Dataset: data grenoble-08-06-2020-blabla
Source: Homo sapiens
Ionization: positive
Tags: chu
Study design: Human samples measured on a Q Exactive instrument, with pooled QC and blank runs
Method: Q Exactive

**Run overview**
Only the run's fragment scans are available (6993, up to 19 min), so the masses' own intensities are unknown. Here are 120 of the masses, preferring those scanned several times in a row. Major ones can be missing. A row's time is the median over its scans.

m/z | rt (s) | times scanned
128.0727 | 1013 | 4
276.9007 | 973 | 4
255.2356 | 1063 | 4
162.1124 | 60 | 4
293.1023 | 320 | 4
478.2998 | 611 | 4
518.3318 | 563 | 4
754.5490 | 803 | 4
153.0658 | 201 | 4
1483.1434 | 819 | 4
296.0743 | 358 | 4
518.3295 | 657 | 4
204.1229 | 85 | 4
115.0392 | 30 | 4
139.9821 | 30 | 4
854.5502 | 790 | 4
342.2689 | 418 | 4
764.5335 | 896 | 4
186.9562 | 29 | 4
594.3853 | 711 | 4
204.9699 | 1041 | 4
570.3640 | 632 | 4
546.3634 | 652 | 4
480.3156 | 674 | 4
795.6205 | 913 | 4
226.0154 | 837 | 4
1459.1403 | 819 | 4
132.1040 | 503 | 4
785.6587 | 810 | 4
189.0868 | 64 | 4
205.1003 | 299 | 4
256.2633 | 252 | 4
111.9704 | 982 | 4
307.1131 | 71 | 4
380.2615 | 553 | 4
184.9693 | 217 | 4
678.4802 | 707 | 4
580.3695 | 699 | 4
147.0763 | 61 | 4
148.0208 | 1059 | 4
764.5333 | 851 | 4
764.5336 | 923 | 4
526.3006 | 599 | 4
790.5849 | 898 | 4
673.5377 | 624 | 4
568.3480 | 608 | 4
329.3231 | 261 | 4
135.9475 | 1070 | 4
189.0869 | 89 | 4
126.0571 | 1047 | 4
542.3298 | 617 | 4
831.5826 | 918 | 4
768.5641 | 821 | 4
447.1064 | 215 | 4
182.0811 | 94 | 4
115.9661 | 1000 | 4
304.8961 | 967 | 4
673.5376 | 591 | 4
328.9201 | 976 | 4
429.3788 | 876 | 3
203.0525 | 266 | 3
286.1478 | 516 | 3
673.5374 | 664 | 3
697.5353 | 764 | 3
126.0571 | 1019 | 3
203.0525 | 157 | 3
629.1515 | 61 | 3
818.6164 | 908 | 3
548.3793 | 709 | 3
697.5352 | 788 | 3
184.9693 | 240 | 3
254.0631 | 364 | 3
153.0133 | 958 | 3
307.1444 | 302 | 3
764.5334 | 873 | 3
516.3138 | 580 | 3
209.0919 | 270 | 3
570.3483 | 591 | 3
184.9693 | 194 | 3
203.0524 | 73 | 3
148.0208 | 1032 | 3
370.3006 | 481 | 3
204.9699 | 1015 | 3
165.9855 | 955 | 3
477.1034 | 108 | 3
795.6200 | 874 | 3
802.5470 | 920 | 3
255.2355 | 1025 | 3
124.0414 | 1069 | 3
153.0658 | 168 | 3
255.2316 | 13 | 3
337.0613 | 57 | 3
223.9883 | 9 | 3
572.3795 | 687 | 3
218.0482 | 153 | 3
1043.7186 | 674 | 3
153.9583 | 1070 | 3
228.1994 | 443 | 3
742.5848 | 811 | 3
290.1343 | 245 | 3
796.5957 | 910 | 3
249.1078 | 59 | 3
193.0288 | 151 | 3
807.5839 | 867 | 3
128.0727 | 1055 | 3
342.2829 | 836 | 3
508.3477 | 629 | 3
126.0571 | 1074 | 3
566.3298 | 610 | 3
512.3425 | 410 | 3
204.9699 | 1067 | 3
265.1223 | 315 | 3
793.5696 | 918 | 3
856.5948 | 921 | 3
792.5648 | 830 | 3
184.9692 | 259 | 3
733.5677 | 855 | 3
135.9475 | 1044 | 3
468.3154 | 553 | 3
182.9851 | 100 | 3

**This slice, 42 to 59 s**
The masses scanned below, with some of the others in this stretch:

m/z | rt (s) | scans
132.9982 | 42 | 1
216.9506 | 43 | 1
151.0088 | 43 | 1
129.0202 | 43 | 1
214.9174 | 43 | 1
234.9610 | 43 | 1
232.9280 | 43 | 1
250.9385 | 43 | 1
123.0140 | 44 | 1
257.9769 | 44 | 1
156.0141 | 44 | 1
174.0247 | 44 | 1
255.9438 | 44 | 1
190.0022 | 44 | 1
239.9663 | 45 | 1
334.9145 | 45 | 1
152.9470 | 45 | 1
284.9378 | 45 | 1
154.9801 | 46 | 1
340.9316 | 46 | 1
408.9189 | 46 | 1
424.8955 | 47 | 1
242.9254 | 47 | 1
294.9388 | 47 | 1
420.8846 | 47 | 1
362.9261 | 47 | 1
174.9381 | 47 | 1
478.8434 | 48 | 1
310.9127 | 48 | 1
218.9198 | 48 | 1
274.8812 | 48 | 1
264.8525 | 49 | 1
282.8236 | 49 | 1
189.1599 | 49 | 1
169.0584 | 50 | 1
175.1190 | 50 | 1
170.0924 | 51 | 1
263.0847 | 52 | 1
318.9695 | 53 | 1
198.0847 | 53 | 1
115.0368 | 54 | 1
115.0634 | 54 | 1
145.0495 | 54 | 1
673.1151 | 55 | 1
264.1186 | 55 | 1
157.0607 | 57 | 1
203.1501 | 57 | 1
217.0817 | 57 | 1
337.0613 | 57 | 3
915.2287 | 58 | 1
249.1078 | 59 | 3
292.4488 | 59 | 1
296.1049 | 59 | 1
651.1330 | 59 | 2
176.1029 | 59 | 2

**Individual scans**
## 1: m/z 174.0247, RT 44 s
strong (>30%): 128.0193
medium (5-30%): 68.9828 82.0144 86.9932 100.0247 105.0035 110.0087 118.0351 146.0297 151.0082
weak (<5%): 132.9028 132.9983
Reads as magnesium adduct ion (MgC4H8NO5+).

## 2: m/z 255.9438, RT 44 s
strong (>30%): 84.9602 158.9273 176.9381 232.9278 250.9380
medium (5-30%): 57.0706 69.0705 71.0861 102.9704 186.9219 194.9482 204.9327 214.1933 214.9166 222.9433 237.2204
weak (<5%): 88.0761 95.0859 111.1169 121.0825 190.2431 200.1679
Likely inorganic or metal-containing ion.

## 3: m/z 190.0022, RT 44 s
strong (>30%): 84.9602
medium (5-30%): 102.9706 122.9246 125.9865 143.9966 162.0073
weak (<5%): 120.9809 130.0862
Likely inorganic or metal-containing ion.

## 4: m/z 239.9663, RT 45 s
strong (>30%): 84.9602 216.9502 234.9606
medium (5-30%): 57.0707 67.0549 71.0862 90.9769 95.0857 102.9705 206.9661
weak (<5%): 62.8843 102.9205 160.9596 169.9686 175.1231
Likely inorganic or metal-containing ion.

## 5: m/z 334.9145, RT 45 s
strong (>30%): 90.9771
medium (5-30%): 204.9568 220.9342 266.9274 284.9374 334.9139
Likely inorganic or metal-containing ion.

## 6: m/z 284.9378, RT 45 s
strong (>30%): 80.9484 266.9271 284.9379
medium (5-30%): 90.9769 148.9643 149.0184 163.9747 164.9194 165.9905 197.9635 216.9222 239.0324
Likely inorganic or metal-containing ion.

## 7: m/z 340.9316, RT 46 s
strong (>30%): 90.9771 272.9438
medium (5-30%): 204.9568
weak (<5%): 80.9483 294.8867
Likely inorganic or metal-containing ion.

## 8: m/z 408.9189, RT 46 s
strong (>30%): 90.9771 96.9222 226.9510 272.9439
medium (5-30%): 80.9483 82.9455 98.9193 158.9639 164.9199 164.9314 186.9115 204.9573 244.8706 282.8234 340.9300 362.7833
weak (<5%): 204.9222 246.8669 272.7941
Likely inorganic or metal-containing ion.

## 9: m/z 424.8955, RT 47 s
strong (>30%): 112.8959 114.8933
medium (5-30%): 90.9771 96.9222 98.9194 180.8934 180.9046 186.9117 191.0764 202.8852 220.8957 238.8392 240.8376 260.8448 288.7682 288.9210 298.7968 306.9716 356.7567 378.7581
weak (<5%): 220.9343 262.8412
Likely inorganic or metal-containing ion.

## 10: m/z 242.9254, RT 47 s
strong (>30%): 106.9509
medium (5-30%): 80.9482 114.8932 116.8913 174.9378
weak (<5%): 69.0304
Likely inorganic or metal-containing ion.

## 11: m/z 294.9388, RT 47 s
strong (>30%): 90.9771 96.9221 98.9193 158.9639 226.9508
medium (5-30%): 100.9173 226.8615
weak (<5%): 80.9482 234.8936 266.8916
Likely salt cluster ion.

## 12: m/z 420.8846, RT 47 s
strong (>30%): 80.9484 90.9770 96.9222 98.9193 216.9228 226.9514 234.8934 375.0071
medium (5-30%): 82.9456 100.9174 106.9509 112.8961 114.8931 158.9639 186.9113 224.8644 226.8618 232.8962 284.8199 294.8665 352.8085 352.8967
Likely inorganic or metal-containing ion.

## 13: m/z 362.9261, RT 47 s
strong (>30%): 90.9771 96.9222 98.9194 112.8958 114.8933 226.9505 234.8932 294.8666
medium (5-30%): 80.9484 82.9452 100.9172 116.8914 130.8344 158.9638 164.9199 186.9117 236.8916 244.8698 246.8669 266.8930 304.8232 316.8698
Likely salt cluster ion.

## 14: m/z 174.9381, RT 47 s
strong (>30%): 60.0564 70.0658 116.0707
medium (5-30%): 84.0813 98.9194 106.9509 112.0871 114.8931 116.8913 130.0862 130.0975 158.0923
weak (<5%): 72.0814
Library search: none. Formula: undetermined.

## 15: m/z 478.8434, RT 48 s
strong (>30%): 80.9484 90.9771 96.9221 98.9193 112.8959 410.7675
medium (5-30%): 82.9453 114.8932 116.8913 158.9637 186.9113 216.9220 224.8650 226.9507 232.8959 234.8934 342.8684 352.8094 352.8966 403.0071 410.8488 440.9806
Likely inorganic or metal-containing ion.

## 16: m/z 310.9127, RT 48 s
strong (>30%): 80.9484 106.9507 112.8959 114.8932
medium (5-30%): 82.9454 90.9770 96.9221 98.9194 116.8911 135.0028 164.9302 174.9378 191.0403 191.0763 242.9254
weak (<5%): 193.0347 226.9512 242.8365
Likely inorganic or metal-containing ion.

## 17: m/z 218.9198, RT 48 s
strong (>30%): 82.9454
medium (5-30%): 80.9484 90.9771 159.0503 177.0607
Best ion formula, uncertain: C3HCl2F3NaO2+.
Peaks: m/z 82.9454 CHCl2+
Ranked candidates for C3HCl2F3O2 [M+Na]+: 0.36 dichloromethyl 2,2,2-trifluoroacetate, O=C(OC(Cl)Cl)C(F)(F)F; 0.64 other

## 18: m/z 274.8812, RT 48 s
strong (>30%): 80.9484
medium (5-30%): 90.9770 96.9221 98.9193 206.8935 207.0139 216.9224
Likely inorganic or metal-containing ion.

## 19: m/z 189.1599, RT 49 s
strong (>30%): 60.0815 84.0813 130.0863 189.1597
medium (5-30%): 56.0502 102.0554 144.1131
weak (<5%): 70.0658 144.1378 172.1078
Putatively Nepsilon,nepsilon,nepsilon-trimethyllysine (C9H20N2O2, [M+H]+): C[N+](C)(C)CCCCC(N)C(=O)[O-]. Class: Organic acids and derivatives / Carboxylic acids and derivatives.
Peaks: m/z 56.0502 C3H6N+; m/z 60.0815 C3H10N+ protonated trimethylamine; m/z 84.0813 C5H10N+; m/z 130.0863 C6H12NO2+; m/z 144.1378 C8H18NO+; m/z 189.1597 C9H21N2O2+ (precursor)

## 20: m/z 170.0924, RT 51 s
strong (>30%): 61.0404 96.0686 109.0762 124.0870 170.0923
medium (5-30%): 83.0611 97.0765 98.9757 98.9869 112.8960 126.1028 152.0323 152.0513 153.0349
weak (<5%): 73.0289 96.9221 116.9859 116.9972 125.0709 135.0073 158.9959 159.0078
[M+H]+ of C7H11N3O2; a weak lead is 1-Methyl-L-histidine, Cn1cnc(CC(N)C(=O)O)c1 or something close to it. Class: Carboxylic acids and derivatives.
Peaks: m/z 73.0289 C3H5O2+; m/z 83.0611 C4H7N2+; m/z 97.0765 C5H9N2+; m/z 109.0762 C6H9N2+; m/z 124.0870 C6H10N3+; m/z 125.0709 C6H9N2O+; m/z 126.1028 C6H12N3+; m/z 170.0923 C7H12N3O2+ (precursor)
Ranked candidates: 0.47 1-Methyl-L-histidine, Cn1cnc(CC(N)C(=O)O)c1 as [M+H]+; 0.08 3-methylhistidine, C[n+]1c[nH]cc1CC(N)C(=O)O as [M+H]+; 0.45 other

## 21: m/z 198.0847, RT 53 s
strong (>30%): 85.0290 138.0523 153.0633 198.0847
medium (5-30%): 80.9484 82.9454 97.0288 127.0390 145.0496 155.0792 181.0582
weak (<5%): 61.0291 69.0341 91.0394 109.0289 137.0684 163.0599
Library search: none. Formula: undetermined. Losses from the precursor: NH3 to 181.0582, HNCO to 155.0792, CH3NO to 153.0633. Small ions: 91.0394 C3H7O3+, 85.0290 C4H5O2+, 69.0341 C4H5O+.

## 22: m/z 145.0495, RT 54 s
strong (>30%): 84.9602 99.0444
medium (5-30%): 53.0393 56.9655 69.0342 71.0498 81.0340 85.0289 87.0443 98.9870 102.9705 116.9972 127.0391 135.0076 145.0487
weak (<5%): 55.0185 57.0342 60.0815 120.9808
Ion formula C6H9O4+; adduct and structure open. Much of the strong signal is not assigned to this ion.

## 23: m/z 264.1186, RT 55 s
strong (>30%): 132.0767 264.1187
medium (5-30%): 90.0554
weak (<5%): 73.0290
[M+H]+ of C9H17N3O6; best candidate, uncertain: Creatine riboside, CN(CC(=O)O)C(N)=NC1OC(CO)C(O)C1O. Class: Carboxylic acids and derivatives.
Peaks: m/z 90.0554 C3H8NO2+; m/z 132.0767 C4H10N3O2+; m/z 264.1187 C9H18N3O6+ (precursor)
Ranked candidates for C9H17N3O6 [M+H]+: 0.50 Creatine riboside, CN(CC(=O)O)C(N)=NC1OC(CO)C(O)C1O; 0.03 CN(CC(=O)OC1OCC(O)C(O)C1O)C(=N)N (in silico); 0.47 other

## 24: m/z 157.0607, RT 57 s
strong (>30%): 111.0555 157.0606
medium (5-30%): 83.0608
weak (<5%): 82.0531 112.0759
Ion formula C6H9N2O3+; adduct and structure open.
Peaks: m/z 83.0608 C4H7N2+; m/z 111.0555 C5H7N2O+; m/z 157.0606 C6H9N2O3+ (precursor)

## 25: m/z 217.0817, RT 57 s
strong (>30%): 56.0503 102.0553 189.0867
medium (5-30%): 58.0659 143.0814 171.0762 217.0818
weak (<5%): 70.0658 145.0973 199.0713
Ion C8H13N2O5+, likely [M+H]+ of C8H12N2O5; structure open. Class: Carboxylic acids and derivatives.
Peaks: m/z 56.0503 C3H6N+; m/z 58.0659 C3H8N+; m/z 70.0658 C4H8N+; m/z 102.0553 C4H8NO2+; m/z 143.0814 C6H11N2O2+; m/z 171.0762 C7H11N2O3+; m/z 189.0867 C7H13N2O4+; m/z 217.0818 C8H13N2O5+ (precursor)
Ranked candidates: 0.29 2-[4-(carboxymethyl)-3-oxopiperazin-1-yl]acetic acid, O=C(O)CN1CCN(CC(=O)O)C(=O)C1 as [M+H]+; 0.18 Ethylenediaminetriacetic acid, O=C(O)CNCCN(CC(=O)O)CC(=O)O as [M+H-H2O]+; 0.53 other

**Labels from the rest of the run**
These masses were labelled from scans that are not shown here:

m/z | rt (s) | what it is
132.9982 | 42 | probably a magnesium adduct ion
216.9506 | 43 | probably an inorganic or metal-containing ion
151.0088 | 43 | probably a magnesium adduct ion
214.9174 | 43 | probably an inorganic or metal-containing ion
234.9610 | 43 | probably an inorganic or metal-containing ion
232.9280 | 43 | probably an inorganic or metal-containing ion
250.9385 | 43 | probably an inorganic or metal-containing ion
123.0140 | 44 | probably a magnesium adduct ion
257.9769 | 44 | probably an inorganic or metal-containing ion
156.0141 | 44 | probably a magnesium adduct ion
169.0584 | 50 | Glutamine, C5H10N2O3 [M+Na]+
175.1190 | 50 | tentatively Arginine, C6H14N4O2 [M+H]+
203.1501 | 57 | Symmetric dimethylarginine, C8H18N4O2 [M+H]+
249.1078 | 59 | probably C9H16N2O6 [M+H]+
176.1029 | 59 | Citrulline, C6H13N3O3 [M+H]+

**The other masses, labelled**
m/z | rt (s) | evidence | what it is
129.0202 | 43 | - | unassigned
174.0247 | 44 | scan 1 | probably a magnesium adduct ion
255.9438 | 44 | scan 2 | probably an inorganic or metal-containing ion
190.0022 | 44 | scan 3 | probably an inorganic or metal-containing ion
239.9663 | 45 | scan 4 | probably an inorganic or metal-containing ion
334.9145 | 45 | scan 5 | probably an inorganic or metal-containing ion
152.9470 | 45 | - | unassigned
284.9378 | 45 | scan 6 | probably an inorganic or metal-containing ion
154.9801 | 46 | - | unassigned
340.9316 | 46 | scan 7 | probably an inorganic or metal-containing ion
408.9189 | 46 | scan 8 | probably an inorganic or metal-containing ion
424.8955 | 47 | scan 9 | probably an inorganic or metal-containing ion
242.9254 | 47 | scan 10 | probably an inorganic or metal-containing ion
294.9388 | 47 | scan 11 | probably a salt cluster ion
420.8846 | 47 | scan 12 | probably an inorganic or metal-containing ion
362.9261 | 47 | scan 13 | probably a salt cluster ion
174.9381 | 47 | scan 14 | unassigned
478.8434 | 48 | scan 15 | probably an inorganic or metal-containing ion
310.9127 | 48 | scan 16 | probably an inorganic or metal-containing ion
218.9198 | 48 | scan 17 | tentatively C3HCl2F3NaO2+
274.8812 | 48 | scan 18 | probably an inorganic or metal-containing ion
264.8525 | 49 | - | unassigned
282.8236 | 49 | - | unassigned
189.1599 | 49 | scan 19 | putatively Nepsilon,nepsilon,nepsilon-trimethyllysine, C9H20N2O2 [M+H]+
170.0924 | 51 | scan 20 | tentatively 1-Methyl-L-histidine or an isomer, C7H11N3O2 [M+H]+
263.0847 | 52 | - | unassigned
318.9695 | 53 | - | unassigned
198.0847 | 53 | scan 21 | unassigned
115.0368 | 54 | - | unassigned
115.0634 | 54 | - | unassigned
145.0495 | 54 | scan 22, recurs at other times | probably C6H9O4+ (the spectrum may be mixed) (perhaps background, or a peak's tail)
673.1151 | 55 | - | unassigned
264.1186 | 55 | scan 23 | tentatively Creatine riboside, C9H17N3O6 [M+H]+
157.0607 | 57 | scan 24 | C6H9N2O3+
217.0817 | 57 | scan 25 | probably C8H12N2O5 [M+H]+
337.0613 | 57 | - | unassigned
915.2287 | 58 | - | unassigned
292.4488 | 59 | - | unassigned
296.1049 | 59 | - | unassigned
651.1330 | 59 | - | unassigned